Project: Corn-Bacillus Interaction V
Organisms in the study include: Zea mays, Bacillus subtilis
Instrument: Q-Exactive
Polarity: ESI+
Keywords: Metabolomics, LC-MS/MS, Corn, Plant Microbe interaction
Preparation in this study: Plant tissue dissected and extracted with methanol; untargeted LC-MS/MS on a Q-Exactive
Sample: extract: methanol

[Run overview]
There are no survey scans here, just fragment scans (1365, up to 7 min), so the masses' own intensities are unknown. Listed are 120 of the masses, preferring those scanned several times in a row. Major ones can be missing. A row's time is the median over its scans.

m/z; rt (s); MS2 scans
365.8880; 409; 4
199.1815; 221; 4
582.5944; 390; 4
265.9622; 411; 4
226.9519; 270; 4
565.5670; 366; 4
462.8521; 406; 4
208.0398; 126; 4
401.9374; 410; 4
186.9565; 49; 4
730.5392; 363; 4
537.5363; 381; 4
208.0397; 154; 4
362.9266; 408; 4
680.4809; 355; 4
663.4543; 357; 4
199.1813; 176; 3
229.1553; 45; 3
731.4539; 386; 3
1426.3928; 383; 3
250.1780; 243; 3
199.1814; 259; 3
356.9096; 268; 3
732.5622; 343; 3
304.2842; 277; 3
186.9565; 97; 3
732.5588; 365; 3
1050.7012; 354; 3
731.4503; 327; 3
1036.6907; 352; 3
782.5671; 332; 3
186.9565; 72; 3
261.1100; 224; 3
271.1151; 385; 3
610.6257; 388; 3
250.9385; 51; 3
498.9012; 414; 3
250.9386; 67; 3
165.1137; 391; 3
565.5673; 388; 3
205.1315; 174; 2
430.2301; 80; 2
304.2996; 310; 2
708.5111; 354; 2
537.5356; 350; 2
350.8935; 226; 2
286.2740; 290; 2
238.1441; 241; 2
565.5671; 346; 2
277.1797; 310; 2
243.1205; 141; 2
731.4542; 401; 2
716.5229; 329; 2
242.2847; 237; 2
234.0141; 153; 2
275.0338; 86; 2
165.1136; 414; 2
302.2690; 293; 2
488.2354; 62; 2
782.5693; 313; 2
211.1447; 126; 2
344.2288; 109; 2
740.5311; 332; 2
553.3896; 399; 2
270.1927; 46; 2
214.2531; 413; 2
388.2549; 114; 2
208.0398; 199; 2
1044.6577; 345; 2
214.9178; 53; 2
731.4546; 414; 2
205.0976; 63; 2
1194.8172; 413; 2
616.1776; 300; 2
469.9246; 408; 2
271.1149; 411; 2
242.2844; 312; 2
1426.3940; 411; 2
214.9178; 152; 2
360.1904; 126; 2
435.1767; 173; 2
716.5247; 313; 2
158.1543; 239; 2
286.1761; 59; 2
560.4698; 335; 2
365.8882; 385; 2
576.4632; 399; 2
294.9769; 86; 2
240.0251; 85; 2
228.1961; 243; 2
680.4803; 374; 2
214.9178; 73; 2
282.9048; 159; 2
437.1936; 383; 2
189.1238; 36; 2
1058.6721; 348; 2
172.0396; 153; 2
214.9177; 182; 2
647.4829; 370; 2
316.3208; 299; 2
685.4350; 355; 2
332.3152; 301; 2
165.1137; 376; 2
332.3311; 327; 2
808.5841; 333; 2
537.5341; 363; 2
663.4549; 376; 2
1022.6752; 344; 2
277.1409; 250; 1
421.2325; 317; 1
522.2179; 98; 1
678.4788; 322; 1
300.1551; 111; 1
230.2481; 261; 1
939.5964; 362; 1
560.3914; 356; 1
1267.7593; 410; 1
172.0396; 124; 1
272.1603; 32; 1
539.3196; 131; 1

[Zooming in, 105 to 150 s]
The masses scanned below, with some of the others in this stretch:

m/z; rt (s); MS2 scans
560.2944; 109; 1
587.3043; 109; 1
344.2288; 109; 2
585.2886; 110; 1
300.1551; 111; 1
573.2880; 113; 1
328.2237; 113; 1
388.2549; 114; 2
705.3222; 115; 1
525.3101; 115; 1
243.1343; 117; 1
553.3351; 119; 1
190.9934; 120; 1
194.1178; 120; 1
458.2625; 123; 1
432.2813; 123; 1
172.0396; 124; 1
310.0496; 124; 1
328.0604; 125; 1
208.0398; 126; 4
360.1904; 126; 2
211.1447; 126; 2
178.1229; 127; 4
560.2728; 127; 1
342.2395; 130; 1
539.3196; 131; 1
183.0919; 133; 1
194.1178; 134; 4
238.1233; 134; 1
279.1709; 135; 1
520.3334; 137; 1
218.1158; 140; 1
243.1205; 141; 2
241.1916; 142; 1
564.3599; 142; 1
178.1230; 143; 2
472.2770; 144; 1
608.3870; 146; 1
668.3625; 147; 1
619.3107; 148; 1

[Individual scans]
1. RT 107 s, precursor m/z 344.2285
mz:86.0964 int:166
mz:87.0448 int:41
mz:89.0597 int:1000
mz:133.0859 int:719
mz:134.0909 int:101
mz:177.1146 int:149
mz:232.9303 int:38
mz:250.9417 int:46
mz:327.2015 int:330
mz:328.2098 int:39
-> C14H30O8, seen as [M+NH4]+; assigned to heptaethylene glycol, OCCOCCOCCOCCOCCOCCOCCO. Likely class: Organooxygen compounds.
Structure candidates for C14H30O8 [M+NH4]+, most likely first:
  heptaethylene glycol, OCCOCCOCCOCCOCCOCCOCCO 0.94
  none of these 0.06
Fragment ions:
  327.2015 = C14H31O8+ (loss of NH3)
  177.1146 = C11H15NO+•
  133.0859 = C6H13O3+ from *CCOCCOCCO
  89.0597 = C4H9O2+ from *CCOCCO
  87.0448 = C4H7O2+

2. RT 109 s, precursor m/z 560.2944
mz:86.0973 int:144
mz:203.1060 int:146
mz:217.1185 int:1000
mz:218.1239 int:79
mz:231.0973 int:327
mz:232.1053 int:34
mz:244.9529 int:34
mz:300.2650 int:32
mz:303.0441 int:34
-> Ion formula C24H42N5O10+; adduct and structure open. Likely class: Polypeptides.
Fragment ions:
  231.0973 = C9H15N2O5+
  217.1185 = C9H17N2O4+
  203.1060 = C13H15O2+
  86.0973 = C5H12N+

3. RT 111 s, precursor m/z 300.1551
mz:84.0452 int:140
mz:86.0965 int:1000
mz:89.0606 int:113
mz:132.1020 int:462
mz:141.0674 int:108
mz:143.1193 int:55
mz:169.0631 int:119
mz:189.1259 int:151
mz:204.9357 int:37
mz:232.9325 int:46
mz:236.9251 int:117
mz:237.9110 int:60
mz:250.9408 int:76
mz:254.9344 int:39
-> Small ions: 132.1020 C6H14NO2+, 86.0965 C5H12N+. Ranked ion formulas (unconfirmed): C13H22N3O5+ 0.17.

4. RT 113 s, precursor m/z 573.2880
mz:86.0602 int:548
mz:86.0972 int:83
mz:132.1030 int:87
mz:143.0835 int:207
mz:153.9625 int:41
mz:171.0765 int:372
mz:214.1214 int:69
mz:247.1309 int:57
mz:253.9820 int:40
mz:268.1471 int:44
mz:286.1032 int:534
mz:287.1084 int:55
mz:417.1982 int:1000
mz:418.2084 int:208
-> Likely formula C24H40N6O10 ([M+H]+, ion C24H41N6O10+). Likely class: Carboxylic acids and derivatives.
Fragment ions:
  418.2084 = C19H32NO9+
  417.1982 = C17H29N4O8+
  286.1032 = C11H16N3O6+
  247.1309 = C11H15N6O+
  171.0765 = C7H11N2O3+
  86.0972 = C5H12N+
  86.0602 = C4H8NO+

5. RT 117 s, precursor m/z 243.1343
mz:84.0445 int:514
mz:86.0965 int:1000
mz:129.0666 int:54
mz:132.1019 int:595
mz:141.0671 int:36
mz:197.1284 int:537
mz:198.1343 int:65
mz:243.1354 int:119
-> Likely formula C11H18N2O4 ([M+H]+, ion C11H19N2O4+). Likely class: Carboxylic acids and derivatives.
Structure candidates for C11H18N2O4 [M+H]+, most likely first:
  Pyroglutamylleucine, CC(C)CC(NC(=O)C1CCC(=O)N1)C(=O)O 0.13
  CC(C)CC1NC(=O)C(CCC(=O)O)NC1=O 0.03
  none of these 0.84
Fragment ions:
  243.1354 = C11H19N2O4+ (precursor)
  197.1284 = C10H17N2O2+ (loss of CH2O2)
  132.1019 = C6H14NO2+
  129.0666 = C5H9N2O2+
  86.0965 = C5H12N+
  84.0445 = C4H6NO+

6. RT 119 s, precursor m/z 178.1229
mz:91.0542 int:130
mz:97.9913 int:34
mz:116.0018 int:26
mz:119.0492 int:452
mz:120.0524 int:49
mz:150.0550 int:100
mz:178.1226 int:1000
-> Ion formula C11H16NO+; adduct and structure open.
Fragment ions:
  178.1226 = C11H16NO+ (precursor)
  119.0492 = C8H7O+ (loss of C3H9N)
  91.0542 = C7H7+ (loss of C4H9NO)

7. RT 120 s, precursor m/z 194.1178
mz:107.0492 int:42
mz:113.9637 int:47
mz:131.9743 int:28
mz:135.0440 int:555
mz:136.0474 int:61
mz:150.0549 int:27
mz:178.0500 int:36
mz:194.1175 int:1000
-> Ion formula C11H16NO2+; adduct and structure open.
Fragment ions:
  194.1175 = C11H16NO2+ (precursor)
  150.0549 = C8H8NO2+ (loss of C3H8)
  135.0440 = C8H7O2+ (loss of C3H9N)
  107.0492 = C7H7O+ (loss of C4H9NO)

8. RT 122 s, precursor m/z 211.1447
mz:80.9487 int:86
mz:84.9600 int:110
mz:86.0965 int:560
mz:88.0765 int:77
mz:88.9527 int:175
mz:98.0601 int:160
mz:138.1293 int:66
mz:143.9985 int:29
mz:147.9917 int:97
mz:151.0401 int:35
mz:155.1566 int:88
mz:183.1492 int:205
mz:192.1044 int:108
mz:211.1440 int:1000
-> Likely formula C11H18N2O2 ([M+H]+, ion C11H19N2O2+).
Structure candidates for C11H18N2O2 [M+H]+, most likely first:
  Cyclo(proline-leucine), CC(C)CC1NC(=O)C2CCCN2C1=O 0.11
  none of these 0.89
Fragment ions:
  211.1440 = C11H19N2O2+ (precursor)
  183.1492 = C10H19N2O+ (loss of CO)
  98.0601 = C5H8NO+
  88.0765 = C4H10NO+
  86.0965 = C5H12N+

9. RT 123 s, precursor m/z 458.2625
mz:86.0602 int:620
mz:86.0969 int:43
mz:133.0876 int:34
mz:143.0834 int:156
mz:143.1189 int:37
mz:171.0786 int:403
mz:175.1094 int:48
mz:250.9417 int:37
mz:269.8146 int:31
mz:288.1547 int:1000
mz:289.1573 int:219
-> Likely formula C20H35N5O7 ([M+H]+, ion C20H36N5O7+). Likely class: Carboxylic acids and derivatives.
Fragment ions:
  288.1547 = C12H22N3O5+
  171.0786 = C10H9N3+•
  86.0969 = C5H12N+
  86.0602 = C4H8NO+

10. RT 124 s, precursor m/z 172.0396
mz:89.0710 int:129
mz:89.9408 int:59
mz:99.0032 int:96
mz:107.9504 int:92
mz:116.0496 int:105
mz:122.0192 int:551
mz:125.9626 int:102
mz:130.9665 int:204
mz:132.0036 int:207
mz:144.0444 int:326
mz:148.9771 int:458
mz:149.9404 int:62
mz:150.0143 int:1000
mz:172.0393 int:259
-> Ion formula probably C10H6NO2+. This spectrum alone may not be enough to confirm it. Much of the strong signal is not assigned to this ion.

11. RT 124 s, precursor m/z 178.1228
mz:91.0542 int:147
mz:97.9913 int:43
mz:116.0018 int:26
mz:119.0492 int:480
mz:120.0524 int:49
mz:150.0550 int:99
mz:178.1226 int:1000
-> Ion formula C11H16NO+; adduct and structure open.
Fragment ions:
  178.1226 = C11H16NO+ (precursor)
  119.0492 = C8H7O+ (loss of C3H9N)
  91.0542 = C7H7+ (loss of C4H9NO)

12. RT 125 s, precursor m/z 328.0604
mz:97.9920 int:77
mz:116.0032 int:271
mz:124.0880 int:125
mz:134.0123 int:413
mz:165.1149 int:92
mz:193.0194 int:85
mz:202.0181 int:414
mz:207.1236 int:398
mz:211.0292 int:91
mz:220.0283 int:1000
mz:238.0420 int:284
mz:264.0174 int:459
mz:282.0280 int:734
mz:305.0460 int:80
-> Probably not a sample metabolite as such: calcium adduct ion, CaC14H17O5Na+.

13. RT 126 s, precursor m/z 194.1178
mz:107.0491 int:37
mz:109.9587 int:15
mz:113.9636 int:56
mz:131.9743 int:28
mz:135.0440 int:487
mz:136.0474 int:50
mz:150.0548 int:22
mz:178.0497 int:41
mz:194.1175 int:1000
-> Ion formula C11H16NO2+; adduct and structure open.
Fragment ions:
  194.1175 = C11H16NO2+ (precursor)
  150.0548 = C8H8NO2+ (loss of C3H8)
  135.0440 = C8H7O2+ (loss of C3H9N)
  107.0491 = C7H7O+ (loss of C4H9NO)

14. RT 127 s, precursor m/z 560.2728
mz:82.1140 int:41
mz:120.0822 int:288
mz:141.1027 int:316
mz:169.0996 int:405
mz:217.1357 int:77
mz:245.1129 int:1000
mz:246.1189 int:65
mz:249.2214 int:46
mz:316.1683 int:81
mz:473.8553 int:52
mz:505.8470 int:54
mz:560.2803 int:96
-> Likely CC(N)C(=O)N1CCCC1C(=O)NC(Cc1ccccc1)C(=O)N1CCCC1C(=O)NC(CCC(=O)O)C(=O)O or a close isomer (C27H37N5O8, [M+H]+). Likely class: Polypeptides.
Fragment ions:
  249.2214 = C17H29O+
  245.1129 = C10H17N2O5+
  141.1027 = C7H13N2O+

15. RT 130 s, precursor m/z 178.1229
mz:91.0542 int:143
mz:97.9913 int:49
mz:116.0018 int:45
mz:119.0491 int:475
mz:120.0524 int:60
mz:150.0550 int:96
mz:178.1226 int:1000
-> Ion formula C11H16NO+; adduct and structure open.
Fragment ions:
  178.1226 = C11H16NO+ (precursor)
  119.0491 = C8H7O+ (loss of C3H9N)
  91.0542 = C7H7+ (loss of C4H9NO)

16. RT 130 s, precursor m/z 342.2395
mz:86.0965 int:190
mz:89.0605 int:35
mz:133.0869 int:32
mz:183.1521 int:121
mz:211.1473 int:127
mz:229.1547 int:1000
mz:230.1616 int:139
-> [M+H]+ of C17H31N3O4: diprotin A, CCC(C)C(N)C(=O)N1CCCC1C(=O)NC(C(=O)O)C(C)CC, or an isomer much like it. Likely class: Carboxylic acids and derivatives.
Structure candidates for C17H31N3O4 [M+H]+, most likely first:
  diprotin A, CCC(C)C(N)C(=O)N1CCCC1C(=O)NC(C(=O)O)C(C)CC 0.20
  Leu-Pro-Ile, CCC(C)C(NC(=O)C1CCCN1C(=O)C(N)CC(C)C)C(=O)O 0.07
  Ile-Pro-Leu, CCC(C)C(N)C(=O)N1CCCC1C(=O)NC(CC(C)C)C(=O)O 0.06
  Leu-Pro-Leu, CC(C)CC(N)C(=O)N1CCCC1C(=O)NC(CC(C)C)C(=O)O 0.05
  none of these 0.62
Fragment ions:
  229.1547 = C11H21N2O3+
  211.1473 = C16H19+
  86.0965 = C5H12N+

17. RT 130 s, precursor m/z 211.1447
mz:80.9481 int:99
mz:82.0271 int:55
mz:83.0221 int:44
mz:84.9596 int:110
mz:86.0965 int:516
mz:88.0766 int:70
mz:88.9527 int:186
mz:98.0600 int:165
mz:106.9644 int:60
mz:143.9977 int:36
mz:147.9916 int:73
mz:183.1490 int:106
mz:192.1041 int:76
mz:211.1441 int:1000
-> Likely formula C11H18N2O2 ([M+H]+, ion C11H19N2O2+).
Structure candidates for C11H18N2O2 [M+H]+, most likely first:
  Cyclo(proline-leucine), CC(C)CC1NC(=O)C2CCCN2C1=O 0.11
  none of these 0.89
Fragment ions:
  211.1441 = C11H19N2O2+ (precursor)
  183.1490 = C10H19N2O+ (loss of CO)
  98.0600 = C5H8NO+
  88.0766 = C4H10NO+
  86.0965 = C5H12N+

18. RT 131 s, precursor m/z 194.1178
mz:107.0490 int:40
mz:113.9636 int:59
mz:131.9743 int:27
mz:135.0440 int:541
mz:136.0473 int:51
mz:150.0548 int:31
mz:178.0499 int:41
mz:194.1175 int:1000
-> Ion formula C11H16NO2+; adduct and structure open.
Fragment ions:
  194.1175 = C11H16NO2+ (precursor)
  150.0548 = C8H8NO2+ (loss of C3H8)
  135.0440 = C8H7O2+ (loss of C3H9N)
  107.0490 = C7H7O+ (loss of C4H9NO)

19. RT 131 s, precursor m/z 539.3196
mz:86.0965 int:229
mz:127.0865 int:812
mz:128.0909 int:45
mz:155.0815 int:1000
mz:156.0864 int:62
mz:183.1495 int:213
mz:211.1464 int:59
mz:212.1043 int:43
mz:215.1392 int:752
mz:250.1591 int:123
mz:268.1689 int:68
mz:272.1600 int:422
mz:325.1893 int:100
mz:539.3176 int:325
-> Likely formula C25H42N6O7 ([M+H]+, ion C25H43N6O7+). Likely class: Polypeptides.
Structure candidates for C25H42N6O7 [M+H]+, most likely first:
  CCC(C)C(NC(=O)C1CCCN1C(=O)CN)C(=O)NCC(=O)N1CCCC1C(=O)NC(C(=O)O)C(C)C 0.25
  CC(C)CC(NC(=O)C1CCCN1C(=O)CN)C(=O)NCC(=O)N1CCCC1C(=O)NC(C(=O)O)C(C)C (in silico) 0.06
  none of these 0.69
Fragment ions:
  539.3176 = C25H43N6O7+ (precursor)
  325.1893 = C17H27NO5+•
  272.1600 = C12H22N3O4+
  268.1689 = C18H22NO+
  250.1591 = C18H20N+
  215.1392 = C10H19N2O3+
  183.1495 = C10H19N2O+
  155.0815 = C7H11N2O2+
  127.0865 = C6H11N2O+
  86.0965 = C5H12N+

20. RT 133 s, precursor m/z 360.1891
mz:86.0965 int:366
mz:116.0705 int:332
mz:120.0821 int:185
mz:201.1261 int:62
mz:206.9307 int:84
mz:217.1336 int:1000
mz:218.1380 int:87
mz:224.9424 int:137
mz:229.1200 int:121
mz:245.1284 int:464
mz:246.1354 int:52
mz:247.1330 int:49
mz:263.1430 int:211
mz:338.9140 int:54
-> Small ions: 116.0705 C5H10NO2+, 86.0965 C5H12N+.

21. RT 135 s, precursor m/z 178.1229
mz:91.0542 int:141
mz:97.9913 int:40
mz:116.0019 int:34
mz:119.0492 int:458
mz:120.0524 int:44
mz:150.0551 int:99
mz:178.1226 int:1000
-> Ion formula C11H16NO+; adduct and structure open.
Fragment ions:
  178.1226 = C11H16NO+ (precursor)
  119.0492 = C8H7O+ (loss of C3H9N)
  91.0542 = C7H7+ (loss of C4H9NO)

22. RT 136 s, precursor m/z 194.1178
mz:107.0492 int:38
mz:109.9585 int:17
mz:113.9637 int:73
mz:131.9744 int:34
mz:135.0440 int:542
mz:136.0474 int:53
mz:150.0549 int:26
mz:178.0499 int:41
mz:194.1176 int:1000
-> Ion formula C11H16NO2+; adduct and structure open.
Fragment ions:
  194.1176 = C11H16NO2+ (precursor)
  150.0549 = C8H8NO2+ (loss of C3H8)
  135.0440 = C8H7O2+ (loss of C3H9N)
  107.0492 = C7H7O+ (loss of C4H9NO)

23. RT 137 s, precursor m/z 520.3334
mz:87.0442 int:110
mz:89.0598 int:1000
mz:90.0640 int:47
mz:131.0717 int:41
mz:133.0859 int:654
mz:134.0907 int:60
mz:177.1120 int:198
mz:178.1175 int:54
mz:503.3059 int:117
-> Putatively undecaethylene glycol (C22H46O12, [M+NH4]+): OCCOCCOCCOCCOCCOCCOCCOCCOCCOCCOCCO.
Fragment ions:
  503.3059 = C22H47O12+ (loss of NH3)
  177.1120 = C8H17O4+ from *CCOCCOCCOCCO
  133.0859 = C6H13O3+ from *CCOCCOCCO
  89.0598 = C4H9O2+ from *CCOCCO
  87.0442 = C4H7O2+

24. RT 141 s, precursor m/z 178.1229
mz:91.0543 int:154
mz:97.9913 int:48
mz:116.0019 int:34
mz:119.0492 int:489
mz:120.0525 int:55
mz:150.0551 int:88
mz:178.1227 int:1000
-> Ion formula C11H16NO+; adduct and structure open.
Fragment ions:
  178.1227 = C11H16NO+ (precursor)
  119.0492 = C8H7O+ (loss of C3H9N)
  91.0543 = C7H7+ (loss of C4H9NO)

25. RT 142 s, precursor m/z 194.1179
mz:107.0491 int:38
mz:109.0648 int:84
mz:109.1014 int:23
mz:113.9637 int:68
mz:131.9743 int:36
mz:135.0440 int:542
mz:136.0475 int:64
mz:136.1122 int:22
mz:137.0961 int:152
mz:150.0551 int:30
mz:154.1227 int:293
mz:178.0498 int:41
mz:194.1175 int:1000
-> Ion formula C11H16NO2+; adduct and structure open.
Fragment ions:
  194.1175 = C11H16NO2+ (precursor)
  150.0551 = C8H8NO2+ (loss of C3H8)
  137.0961 = C9H13O+ (loss of C2H3NO)
  135.0440 = C8H7O2+ (loss of C3H9N)
  109.1014 = C8H13+ (loss of C3H3NO2)
  109.0648 = C7H9O+ (loss of C4H7NO)
  107.0491 = C7H7O+ (loss of C4H9NO)

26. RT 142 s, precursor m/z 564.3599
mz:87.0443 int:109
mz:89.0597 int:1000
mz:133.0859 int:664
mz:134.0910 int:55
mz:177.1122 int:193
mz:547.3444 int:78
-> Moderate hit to dodecaethylene glycol, OCCOCCOCCOCCOCCOCCOCCOCCOCCOCCOCCOCCO; C24H50O13 as [M+NH4]+. The formula is firmer than the structure. Class: Organooxygen compounds.
Fragment ions:
  177.1122 = C8H17O4+
  133.0859 = C6H13O3+
  89.0597 = C4H9O2+
  87.0443 = C4H7O2+

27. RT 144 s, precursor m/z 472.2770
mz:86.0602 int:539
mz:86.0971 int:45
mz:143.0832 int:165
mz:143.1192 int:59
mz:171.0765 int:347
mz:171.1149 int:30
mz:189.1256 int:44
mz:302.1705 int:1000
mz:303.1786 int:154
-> Likely formula C21H37N5O7 ([M+H]+, ion C21H38N5O7+). Likely class: Carboxylic acids and derivatives.
Fragment ions:
  302.1705 = C13H24N3O5+
  171.0765 = C7H11N2O3+
  86.0971 = C5H12N+
  86.0602 = C4H8NO+

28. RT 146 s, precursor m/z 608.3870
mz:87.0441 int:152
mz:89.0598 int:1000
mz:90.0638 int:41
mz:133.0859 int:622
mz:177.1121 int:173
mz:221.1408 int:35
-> C26H54O14, [M+NH4]+: HO-PEG13-OH or an isomer (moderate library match). OCCOCCOCCOCCOCCOCCOCCOCCOCCOCCOCCOCCOCCO.
Fragment ions:
  177.1121 = C8H17O4+
  133.0859 = C6H13O3+
  89.0598 = C4H9O2+
  87.0441 = C4H7O2+

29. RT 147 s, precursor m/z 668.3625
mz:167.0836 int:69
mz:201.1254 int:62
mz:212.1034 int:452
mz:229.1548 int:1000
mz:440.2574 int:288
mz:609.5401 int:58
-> Likely formula C30H49N7O10 ([M+H]+, ion C30H50N7O10+).
Fragment ions:
  229.1548 = C11H21N2O3+
  212.1034 = C9H14N3O3+

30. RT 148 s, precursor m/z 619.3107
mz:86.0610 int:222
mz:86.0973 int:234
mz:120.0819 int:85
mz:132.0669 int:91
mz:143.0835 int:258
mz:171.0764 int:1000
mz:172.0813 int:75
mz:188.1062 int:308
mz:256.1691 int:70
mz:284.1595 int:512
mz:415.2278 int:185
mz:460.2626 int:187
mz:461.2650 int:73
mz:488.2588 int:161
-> Likely formula C29H42N6O9 ([M+H]+, ion C29H43N6O9+). Likely class: Carboxylic acids and derivatives.
Structure candidates for C29H42N6O9 [M+H]+, most likely first:
  CC(C)CC(NC(=O)CNC(=O)C1CC(O)CN1C(=O)C(Cc1ccccc1)NC(=O)CN)C(=O)N1CC(O)CC1C(=O)O (in silico) 0.12
  CCC(C)C(NC(=O)CNC(=O)C1CC(O)CN1C(=O)C(Cc1ccccc1)NC(=O)CN)C(=O)N1CC(O)CC1C(=O)O (in silico) 0.03
  none of these 0.85
Fragment ions:
  460.2626 = C19H36N6O7+•
  284.1595 = C11H20N6O3+•
  256.1691 = C17H22NO+
  188.1062 = C12H14NO+
  171.0764 = C7H11N2O3+
  86.0973 = C5H12N+
  86.0610 = C4H8NO+

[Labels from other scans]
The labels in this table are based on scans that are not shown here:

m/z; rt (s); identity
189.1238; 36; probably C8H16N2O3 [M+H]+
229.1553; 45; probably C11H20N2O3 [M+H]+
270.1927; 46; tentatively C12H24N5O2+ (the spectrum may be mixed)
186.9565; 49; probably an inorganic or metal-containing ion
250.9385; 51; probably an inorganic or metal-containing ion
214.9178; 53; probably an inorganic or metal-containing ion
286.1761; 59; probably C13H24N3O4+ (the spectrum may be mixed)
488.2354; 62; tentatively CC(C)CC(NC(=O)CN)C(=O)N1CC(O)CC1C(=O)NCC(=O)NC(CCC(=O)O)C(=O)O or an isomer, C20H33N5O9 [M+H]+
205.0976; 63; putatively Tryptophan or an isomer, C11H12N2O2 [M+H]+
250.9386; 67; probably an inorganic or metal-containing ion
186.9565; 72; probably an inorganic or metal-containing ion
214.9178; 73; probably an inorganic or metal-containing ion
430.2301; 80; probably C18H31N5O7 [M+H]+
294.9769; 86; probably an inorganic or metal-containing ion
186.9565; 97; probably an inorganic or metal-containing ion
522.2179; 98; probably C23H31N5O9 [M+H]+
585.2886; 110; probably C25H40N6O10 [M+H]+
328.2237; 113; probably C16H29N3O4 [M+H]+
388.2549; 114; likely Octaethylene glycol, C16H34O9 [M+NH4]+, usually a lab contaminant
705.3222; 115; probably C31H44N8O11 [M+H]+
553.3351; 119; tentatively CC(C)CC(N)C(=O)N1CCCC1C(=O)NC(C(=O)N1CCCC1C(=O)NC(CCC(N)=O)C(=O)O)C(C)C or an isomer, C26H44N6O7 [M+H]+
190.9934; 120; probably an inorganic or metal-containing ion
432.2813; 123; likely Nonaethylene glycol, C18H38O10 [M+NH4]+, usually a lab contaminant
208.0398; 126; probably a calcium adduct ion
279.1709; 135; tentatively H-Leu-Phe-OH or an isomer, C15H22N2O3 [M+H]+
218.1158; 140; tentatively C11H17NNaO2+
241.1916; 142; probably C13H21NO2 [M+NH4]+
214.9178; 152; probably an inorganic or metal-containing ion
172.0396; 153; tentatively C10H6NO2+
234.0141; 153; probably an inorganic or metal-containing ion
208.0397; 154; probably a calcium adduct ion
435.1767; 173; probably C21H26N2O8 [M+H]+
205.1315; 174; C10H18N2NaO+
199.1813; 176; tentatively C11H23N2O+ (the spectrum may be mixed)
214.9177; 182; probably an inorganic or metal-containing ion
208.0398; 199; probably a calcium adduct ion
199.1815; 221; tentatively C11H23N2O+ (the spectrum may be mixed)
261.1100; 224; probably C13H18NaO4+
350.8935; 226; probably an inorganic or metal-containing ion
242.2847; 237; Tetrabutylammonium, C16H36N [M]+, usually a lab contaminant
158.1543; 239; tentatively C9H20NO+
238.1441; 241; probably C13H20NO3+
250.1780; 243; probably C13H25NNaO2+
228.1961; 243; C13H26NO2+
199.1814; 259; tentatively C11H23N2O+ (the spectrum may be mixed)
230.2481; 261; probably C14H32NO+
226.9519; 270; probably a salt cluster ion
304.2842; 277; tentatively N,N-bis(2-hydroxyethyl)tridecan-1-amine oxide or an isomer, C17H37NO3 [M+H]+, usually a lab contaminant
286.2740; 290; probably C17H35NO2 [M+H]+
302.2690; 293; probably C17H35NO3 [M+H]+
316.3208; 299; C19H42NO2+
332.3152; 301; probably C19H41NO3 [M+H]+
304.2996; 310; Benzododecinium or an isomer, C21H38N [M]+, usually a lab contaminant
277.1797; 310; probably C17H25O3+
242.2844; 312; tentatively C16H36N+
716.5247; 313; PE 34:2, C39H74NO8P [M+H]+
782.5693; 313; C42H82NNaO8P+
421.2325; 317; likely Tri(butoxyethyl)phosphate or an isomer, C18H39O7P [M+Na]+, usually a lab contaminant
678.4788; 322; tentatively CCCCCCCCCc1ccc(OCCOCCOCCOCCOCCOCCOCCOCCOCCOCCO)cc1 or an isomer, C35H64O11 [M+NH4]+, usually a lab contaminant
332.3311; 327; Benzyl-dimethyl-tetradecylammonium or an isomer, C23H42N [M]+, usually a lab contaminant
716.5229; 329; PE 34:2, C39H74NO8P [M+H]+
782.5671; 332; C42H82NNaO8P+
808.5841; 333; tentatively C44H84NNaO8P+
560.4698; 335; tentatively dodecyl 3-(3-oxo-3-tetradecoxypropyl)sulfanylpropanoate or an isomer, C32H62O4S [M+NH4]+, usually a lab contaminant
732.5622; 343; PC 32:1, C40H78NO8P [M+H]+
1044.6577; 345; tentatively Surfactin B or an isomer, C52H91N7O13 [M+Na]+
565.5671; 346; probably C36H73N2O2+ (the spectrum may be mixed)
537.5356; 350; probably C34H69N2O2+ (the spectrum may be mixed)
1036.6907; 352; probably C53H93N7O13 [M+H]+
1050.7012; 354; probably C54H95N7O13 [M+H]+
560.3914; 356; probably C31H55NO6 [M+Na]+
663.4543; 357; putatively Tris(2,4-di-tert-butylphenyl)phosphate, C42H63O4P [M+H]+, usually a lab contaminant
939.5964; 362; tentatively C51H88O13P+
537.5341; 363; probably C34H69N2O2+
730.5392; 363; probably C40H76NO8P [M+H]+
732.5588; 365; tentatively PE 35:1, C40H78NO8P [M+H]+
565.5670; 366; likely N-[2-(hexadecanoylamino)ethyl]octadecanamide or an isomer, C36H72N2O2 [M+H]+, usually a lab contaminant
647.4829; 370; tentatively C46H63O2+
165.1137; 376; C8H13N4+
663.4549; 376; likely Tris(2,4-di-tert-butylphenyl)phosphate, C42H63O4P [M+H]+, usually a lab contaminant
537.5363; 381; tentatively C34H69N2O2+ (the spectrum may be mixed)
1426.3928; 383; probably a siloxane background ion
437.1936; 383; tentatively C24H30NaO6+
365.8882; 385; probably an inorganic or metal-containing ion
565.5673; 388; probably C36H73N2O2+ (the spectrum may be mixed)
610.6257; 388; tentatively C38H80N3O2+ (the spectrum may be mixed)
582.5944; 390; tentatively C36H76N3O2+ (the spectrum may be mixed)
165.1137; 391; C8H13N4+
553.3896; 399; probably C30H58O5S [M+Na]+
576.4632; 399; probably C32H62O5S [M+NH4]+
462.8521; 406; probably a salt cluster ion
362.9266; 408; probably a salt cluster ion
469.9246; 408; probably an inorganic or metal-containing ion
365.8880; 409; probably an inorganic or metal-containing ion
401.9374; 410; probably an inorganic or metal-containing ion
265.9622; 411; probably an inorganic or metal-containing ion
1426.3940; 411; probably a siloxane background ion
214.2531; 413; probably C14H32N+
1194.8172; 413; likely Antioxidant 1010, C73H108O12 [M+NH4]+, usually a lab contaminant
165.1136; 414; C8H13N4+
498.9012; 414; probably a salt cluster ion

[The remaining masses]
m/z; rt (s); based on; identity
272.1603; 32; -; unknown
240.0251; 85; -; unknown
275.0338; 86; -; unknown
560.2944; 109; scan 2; C24H42N5O10+
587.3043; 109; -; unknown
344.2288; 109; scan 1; heptaethylene glycol, C14H30O8 [M+NH4]+, usually a lab contaminant
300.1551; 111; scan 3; unknown
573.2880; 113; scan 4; probably C24H40N6O10 [M+H]+
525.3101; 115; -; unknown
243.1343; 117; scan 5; probably C11H18N2O4 [M+H]+
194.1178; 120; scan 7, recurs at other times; C11H16NO2+ (perhaps background, or a peak's tail)
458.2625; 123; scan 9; probably C20H35N5O7 [M+H]+
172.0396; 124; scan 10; tentatively C10H6NO2+ (the spectrum may be mixed)
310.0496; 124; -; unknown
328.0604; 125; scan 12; probably a calcium adduct ion
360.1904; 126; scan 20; unknown
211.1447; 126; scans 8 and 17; probably C11H18N2O2 [M+H]+
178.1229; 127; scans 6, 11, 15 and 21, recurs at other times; C11H16NO+ (perhaps background, or a peak's tail)
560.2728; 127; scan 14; likely CC(N)C(=O)N1CCCC1C(=O)NC(Cc1ccccc1)C(=O)N1CCCC1C(=O)NC(CCC(=O)O)C(=O)O or an isomer, C27H37N5O8 [M+H]+
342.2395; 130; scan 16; diprotin A or an isomer, C17H31N3O4 [M+H]+
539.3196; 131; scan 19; probably C25H42N6O7 [M+H]+
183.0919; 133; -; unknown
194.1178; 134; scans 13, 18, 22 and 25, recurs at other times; C11H16NO2+ (perhaps background, or a peak's tail)
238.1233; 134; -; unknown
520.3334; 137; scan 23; putatively undecaethylene glycol, C22H46O12 [M+NH4]+, usually a lab contaminant
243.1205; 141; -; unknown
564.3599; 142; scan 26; tentatively dodecaethylene glycol or an isomer, C24H50O13 [M+NH4]+, usually a lab contaminant
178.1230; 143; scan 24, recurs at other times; C11H16NO+ (perhaps background, or a peak's tail)
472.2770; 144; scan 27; probably C21H37N5O7 [M+H]+
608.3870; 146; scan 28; tentatively HO-PEG13-OH or an isomer, C26H54O14 [M+NH4]+, usually a lab contaminant
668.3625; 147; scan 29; probably C30H49N7O10 [M+H]+
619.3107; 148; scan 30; probably C29H42N6O9 [M+H]+
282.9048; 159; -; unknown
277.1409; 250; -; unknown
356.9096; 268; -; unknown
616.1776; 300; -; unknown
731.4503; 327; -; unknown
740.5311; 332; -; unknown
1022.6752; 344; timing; probably [M+H]+ of the molecule that gives 1044.6577 (tentatively Surfactin B or an isomer)
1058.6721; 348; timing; probably [M+Na]+ of the molecule that gives 1036.6907 (C53H93N7O13)
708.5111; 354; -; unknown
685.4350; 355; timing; probably [M+Na]+ of the molecule that gives 663.4543 (putatively Tris(2,4-di-tert-butylphenyl)phosphate), usually a lab contaminant
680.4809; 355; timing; probably [M+NH4]+ of the molecule that gives 663.4543 (putatively Tris(2,4-di-tert-butylphenyl)phosphate), usually a lab contaminant
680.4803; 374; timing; probably [M+NH4]+ of the molecule that gives 663.4549 (likely Tris(2,4-di-tert-butylphenyl)phosphate), usually a lab contaminant
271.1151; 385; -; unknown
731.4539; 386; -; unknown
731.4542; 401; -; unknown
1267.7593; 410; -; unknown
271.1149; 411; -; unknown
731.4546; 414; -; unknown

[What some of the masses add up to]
- At 345 s, 2 masses probably come from one molecule, tentatively Surfactin B or an isomer (C52H91N7O13): 1044.6577 [M+Na]+ and 1022.6752 [M+H]+.
- At 352 s, 2 masses probably come from one molecule, C53H93N7O13: 1036.6907 [M+H]+ and 1058.6721 [M+Na]+.
- At 357 s, 3 masses probably come from one molecule, putatively Tris(2,4-di-tert-butylphenyl)phosphate (C42H63O4P), usually a lab contaminant: 663.4543 [M+H]+, 685.4350 [M+Na]+ and 680.4809 [M+NH4]+.
- At 376 s, 2 masses probably come from one molecule, likely Tris(2,4-di-tert-butylphenyl)phosphate (C42H63O4P), usually a lab contaminant: 663.4549 [M+H]+ and 680.4803 [M+NH4]+.